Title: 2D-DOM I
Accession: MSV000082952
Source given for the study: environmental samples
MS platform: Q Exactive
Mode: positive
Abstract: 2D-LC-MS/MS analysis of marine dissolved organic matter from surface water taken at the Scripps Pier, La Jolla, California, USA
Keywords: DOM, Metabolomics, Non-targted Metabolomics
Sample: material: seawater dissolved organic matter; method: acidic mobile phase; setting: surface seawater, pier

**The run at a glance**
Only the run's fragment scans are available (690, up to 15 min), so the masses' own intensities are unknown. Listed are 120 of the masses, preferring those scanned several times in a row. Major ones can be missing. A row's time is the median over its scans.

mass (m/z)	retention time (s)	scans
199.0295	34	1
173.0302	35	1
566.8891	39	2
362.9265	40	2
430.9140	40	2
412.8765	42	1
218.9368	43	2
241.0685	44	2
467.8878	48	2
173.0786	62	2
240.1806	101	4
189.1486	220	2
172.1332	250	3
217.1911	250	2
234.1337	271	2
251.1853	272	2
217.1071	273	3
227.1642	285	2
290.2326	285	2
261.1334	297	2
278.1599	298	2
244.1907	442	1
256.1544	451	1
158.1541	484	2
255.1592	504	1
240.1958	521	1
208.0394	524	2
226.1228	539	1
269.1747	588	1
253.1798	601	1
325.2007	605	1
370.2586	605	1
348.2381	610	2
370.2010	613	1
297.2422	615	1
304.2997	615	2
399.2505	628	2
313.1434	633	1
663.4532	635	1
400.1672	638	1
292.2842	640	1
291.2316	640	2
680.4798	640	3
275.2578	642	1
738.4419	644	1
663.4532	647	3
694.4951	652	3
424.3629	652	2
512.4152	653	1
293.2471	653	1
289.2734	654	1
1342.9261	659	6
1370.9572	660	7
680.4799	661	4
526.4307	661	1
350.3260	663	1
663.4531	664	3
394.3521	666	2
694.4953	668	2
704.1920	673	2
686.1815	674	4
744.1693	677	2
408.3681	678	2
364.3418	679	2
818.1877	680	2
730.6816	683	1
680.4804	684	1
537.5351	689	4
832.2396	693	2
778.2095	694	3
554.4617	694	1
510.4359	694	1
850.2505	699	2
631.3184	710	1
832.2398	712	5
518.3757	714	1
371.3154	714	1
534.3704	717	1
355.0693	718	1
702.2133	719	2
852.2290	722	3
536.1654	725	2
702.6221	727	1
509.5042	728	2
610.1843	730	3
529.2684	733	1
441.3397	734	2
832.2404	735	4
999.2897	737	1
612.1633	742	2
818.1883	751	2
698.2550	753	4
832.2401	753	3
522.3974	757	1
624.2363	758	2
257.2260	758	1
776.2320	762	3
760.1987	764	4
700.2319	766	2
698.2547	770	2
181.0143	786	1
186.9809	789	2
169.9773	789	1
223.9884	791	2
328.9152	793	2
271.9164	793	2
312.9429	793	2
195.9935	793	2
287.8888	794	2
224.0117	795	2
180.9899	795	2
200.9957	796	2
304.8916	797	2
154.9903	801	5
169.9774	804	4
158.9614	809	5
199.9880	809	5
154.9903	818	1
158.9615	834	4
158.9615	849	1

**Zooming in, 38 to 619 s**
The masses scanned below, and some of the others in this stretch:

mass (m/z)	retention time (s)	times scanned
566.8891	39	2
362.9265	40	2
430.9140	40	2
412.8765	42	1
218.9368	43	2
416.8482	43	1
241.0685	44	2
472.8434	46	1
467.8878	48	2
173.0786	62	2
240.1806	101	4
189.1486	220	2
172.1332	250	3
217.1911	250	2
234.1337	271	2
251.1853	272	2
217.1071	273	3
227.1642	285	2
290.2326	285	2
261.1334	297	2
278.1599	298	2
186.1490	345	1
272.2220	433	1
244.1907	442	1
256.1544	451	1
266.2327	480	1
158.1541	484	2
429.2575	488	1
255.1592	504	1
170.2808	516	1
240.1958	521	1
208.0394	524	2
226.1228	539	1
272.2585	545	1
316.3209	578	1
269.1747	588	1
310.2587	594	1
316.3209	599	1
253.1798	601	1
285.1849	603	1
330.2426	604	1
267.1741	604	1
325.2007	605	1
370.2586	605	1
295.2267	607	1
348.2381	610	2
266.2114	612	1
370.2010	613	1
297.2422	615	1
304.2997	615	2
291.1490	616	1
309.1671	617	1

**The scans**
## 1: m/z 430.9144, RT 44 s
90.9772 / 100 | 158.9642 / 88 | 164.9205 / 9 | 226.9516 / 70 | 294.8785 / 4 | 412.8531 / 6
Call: Likely salt cluster ion.

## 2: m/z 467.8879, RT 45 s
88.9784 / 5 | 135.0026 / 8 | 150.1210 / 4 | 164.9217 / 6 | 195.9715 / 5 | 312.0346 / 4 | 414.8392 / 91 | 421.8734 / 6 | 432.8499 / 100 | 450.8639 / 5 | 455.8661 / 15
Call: Likely inorganic or metal-containing ion.

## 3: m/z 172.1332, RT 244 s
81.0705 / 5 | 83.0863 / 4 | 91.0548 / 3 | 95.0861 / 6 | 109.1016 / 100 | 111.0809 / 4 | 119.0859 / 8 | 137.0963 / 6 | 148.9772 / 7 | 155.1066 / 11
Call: The ion is C9H18NO2+.
Peaks: 81.0705 C6H9+ (C3H9NO2 lost); 83.0863 C6H11+ (C3H7NO2 lost); 95.0861 C7H11+ (C2H7NO2 lost); 109.1016 C8H13+ (CH5NO2 lost); 119.0859 C9H11+ (2 H2O + NH3 lost); 137.0963 C9H13O+ (H2O + NH3 lost); 155.1066 C9H15O2+ (NH3 lost)

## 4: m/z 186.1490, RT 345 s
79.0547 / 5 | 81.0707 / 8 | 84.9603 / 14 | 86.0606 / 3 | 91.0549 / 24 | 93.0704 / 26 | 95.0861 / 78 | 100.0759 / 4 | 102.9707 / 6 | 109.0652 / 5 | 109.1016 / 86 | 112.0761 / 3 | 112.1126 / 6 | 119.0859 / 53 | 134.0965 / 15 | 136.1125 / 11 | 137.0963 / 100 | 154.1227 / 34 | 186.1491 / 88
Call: The ion is C10H20NO2+.
Peaks: 79.0547 C6H7+; 81.0707 C6H9+ (C4H11NO2 lost); 91.0549 C7H7+; 93.0704 C7H9+; 95.0861 C7H11+ (C3H9NO2 lost); 100.0759 C5H10NO+ (C5H10O lost); 109.0652 C7H9O+; 109.1016 C8H13+ (C2H7NO2 lost); 112.1126 C7H14N+ (C3H6O2 lost); 119.0859 C9H11+; 134.0965 C9H12N+; 136.1125 C9H14N+; 137.0963 C9H13O+; 154.1227 C9H16NO+ (CH4O lost); 186.1491 C10H20NO2+ (precursor)

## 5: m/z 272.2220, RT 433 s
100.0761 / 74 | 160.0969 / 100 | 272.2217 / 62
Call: C15H30NO3+; most likely C15H29NO3 as [M+H]+. No structure assigned.
Peaks: 100.0761 C5H10NO+ (C10H20O2 lost); 160.0969 C7H14NO3+ (C8H16 lost); 272.2217 C15H30NO3+ (precursor)

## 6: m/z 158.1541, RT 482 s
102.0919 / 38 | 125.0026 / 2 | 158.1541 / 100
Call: C9H20NO+; most likely C9H19NO as [M+H]+. No structure assigned.
Peaks: 102.0919 C5H12NO+ (C4H8 lost); 158.1541 C9H20NO+ (precursor)

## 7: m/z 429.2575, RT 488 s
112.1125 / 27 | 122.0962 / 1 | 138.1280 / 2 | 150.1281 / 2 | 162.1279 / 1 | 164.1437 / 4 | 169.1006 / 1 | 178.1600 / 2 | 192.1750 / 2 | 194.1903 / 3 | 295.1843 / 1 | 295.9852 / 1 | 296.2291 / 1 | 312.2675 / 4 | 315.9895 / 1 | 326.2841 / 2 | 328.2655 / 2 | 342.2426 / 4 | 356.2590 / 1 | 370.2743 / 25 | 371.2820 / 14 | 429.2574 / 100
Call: Tentative formulas, best first: C25H37N2O2S+, score 0.15.

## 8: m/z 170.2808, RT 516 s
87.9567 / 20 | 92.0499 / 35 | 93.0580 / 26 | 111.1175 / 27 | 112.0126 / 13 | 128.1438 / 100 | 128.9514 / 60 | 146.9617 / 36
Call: Unassigned.

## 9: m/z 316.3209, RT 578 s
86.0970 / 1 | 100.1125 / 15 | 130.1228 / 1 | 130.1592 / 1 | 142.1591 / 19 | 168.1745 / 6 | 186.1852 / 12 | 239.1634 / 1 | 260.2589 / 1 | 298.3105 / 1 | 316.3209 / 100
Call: C19H42NO2+; most likely C19H41NO2 as [M+H]+. No structure assigned.
Peaks: 100.1125 C6H14N+; 130.1228 C7H16NO+ (C12H26O lost); 142.1591 C9H20N+ (C10H22O2 lost); 168.1745 C11H22N+; 186.1852 C11H24NO+ (C8H18O lost); 298.3105 C19H40NO+ (H2O lost); 316.3209 C19H42NO2+ (precursor)
Possible structures for C19H41NO2 [M+H]+ (probability): 1-(dibutylamino)-3-octoxypropan-2-ol, CCCCCCCCOCC(O)CN(CCCC)CCCC 0.41; other 0.59

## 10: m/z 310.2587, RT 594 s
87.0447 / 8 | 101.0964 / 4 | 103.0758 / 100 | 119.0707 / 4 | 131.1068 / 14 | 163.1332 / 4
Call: C15H36NO5+; most likely C15H32O5 as [M+NH4]+. No structure assigned.
Peaks: 87.0447 C4H7O2+; 103.0758 C5H11O2+; 119.0707 C5H11O3+; 131.1068 C7H15O2+
Possible structures for C15H32O5 [M+NH4]+ (probability): CCCCOCCOCCOCOCCOCCCC (in silico) 0.19; other 0.81

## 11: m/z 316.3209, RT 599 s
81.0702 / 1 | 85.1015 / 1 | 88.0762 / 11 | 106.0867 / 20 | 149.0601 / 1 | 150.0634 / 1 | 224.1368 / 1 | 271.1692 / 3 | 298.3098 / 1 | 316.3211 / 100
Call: The ion is C19H42NO2+.
Peaks: 81.0702 C6H9+; 85.1015 C6H13+; 298.3098 C19H40NO+ (H2O lost); 316.3211 C19H42NO2+ (precursor)

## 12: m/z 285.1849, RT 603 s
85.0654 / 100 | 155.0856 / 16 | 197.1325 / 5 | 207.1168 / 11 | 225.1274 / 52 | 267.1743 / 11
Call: The ion is C19H25O2+.
Peaks: 85.0654 C5H9O+; 155.0856 C12H11+ (C7H14O2 lost); 197.1325 C15H17+ (C4H8O2 lost); 207.1168 C16H15+; 225.1274 C16H17O+ (C3H8O lost); 267.1743 C19H23O+ (H2O lost)

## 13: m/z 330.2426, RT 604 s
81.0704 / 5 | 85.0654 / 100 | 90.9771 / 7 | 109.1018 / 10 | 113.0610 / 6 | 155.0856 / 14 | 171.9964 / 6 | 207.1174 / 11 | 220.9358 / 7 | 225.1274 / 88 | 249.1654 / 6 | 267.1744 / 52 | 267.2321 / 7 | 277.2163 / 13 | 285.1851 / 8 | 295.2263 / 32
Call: C21H32NO2+; most likely C21H28O2 as [M+NH4]+. No structure assigned.
Peaks: 81.0704 C6H9+; 85.0654 C5H9O+; 109.1018 C8H13+; 155.0856 C12H11+ (C9H21NO2 lost); 249.1654 C19H21+; 267.1744 C19H23O+; 277.2163 C18H29O2+ (C3H3N lost); 285.1851 C19H25O2+ (C2H7N lost)
Possible structures for C21H28O2 [M+NH4]+ (probability): dydrogesterone, CC(=O)C1CCC2C3C=CC4=CC(=O)CCC4(C)C3CCC12C 0.11; other 0.89

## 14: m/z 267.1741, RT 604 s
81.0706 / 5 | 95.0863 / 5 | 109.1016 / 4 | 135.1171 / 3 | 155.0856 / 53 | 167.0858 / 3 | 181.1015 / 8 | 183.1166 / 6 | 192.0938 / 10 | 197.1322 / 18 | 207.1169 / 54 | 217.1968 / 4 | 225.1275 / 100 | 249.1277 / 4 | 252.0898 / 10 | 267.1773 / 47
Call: The ion is C19H23O+.
Peaks: 81.0706 C6H9+ (C13H14O lost); 95.0863 C7H11+ (C12H12O lost); 109.1016 C8H13+ (C11H10O lost); 155.0856 C12H11+ (C7H12O lost); 181.1015 C14H13+ (C5H10O lost); 183.1166 C14H15+ (C5H8O lost); 192.0938 C15H12+•; 197.1322 C15H17+ (C4H6O lost); 207.1169 C16H15+ (C3H8O lost); 225.1275 C16H17O+ (C3H6 lost); 267.1773 C19H23O+ (precursor)

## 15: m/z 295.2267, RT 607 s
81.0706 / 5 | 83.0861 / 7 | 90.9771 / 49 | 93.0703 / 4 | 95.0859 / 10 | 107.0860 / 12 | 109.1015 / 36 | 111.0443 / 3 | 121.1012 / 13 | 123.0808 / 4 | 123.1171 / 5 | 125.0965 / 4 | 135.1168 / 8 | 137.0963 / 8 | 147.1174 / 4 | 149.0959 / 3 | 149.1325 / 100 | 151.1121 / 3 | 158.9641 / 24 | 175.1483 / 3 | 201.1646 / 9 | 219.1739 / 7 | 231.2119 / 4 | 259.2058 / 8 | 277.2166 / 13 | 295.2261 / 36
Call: The ion is C18H31O3+.
Peaks: 81.0706 C6H9+; 83.0861 C6H11+; 93.0703 C7H9+; 95.0859 C7H11+; 107.0860 C8H11+ (C10H20O3 lost); 109.1015 C8H13+ (C10H18O3 lost); 121.1012 C9H13+ (C9H18O3 lost); 123.1171 C9H15+ (C9H16O3 lost); 125.0965 C8H13O+ (C10H18O2 lost); 135.1168 C10H15+ (C8H16O3 lost); 137.0963 C9H13O+ (C9H18O2 lost); 149.1325 C11H17+ (C7H14O3 lost); 201.1646 C15H21+; 219.1739 C15H23O+ (C3H8O2 lost); 231.2119 C17H27+ (CH2O2 + H2O lost); 259.2058 C18H27O+ (2 H2O lost); 277.2166 C18H29O2+ (H2O lost); 295.2261 C18H31O3+ (precursor)

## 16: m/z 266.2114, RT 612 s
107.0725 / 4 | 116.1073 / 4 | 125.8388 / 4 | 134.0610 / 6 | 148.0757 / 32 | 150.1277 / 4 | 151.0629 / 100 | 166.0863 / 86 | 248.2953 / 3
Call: Best ion formula, uncertain: C16H28NO2+.

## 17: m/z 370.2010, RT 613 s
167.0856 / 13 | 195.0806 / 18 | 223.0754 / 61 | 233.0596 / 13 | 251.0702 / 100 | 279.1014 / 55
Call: Best ion formula, uncertain: C22H28NO4+. Much of the strong signal is not assigned to this ion.

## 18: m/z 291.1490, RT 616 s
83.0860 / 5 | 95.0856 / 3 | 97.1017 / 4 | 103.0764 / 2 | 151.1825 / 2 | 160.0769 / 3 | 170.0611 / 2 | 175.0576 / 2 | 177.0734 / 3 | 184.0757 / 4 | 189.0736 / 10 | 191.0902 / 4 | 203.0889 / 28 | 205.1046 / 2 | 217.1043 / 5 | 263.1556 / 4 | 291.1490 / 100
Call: Losses from the precursor: CO to 263.1556.

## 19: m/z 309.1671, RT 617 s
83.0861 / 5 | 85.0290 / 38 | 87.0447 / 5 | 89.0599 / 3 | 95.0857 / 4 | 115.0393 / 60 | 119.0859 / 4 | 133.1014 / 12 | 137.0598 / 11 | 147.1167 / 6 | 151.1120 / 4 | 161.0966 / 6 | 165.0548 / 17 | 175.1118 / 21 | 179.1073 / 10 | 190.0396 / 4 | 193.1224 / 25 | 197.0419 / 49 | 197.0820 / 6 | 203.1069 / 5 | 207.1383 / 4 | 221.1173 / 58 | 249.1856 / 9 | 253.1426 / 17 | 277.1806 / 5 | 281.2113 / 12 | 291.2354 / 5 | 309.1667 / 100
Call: Tentative formulas, best first: C15H26NaO5+, score 0.08.

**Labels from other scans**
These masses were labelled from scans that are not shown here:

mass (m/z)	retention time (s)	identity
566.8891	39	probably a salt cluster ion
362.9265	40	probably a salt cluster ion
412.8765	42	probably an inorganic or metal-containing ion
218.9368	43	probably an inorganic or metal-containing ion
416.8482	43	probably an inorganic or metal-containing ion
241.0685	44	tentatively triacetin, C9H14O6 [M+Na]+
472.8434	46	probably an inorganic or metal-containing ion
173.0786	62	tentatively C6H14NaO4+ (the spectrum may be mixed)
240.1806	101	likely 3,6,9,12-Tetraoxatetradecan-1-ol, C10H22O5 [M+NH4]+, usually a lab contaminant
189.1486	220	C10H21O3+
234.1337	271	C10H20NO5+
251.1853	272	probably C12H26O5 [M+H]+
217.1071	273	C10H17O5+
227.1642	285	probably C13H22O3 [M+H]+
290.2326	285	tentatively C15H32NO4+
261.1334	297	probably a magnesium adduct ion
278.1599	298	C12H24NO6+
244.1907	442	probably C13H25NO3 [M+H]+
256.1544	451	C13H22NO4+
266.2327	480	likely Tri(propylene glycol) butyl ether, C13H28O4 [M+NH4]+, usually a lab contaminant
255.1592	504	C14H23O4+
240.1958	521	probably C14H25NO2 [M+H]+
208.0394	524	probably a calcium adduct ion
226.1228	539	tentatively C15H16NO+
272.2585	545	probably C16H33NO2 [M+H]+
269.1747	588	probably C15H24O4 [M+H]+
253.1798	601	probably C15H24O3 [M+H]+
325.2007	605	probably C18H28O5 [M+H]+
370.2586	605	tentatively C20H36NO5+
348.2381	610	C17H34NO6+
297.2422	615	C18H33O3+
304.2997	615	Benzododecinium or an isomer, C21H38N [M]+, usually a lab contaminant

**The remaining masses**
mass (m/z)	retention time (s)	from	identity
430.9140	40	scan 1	probably a salt cluster ion
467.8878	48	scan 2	probably an inorganic or metal-containing ion
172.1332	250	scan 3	C9H18NO2+
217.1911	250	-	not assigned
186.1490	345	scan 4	C10H20NO2+
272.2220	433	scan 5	probably C15H29NO3 [M+H]+
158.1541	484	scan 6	probably C9H19NO [M+H]+
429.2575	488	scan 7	not assigned
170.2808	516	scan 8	not assigned
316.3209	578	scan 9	probably C19H41NO2 [M+H]+
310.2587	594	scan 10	probably C15H32O5 [M+NH4]+
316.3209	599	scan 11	C19H42NO2+
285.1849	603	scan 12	C19H25O2+
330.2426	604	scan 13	probably C21H28O2 [M+NH4]+
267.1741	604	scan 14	C19H23O+
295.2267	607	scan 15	C18H31O3+
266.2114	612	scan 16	tentatively C16H28NO2+
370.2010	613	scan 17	tentatively C22H28NO4+ (the spectrum may be mixed)
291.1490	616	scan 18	not assigned
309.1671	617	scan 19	not assigned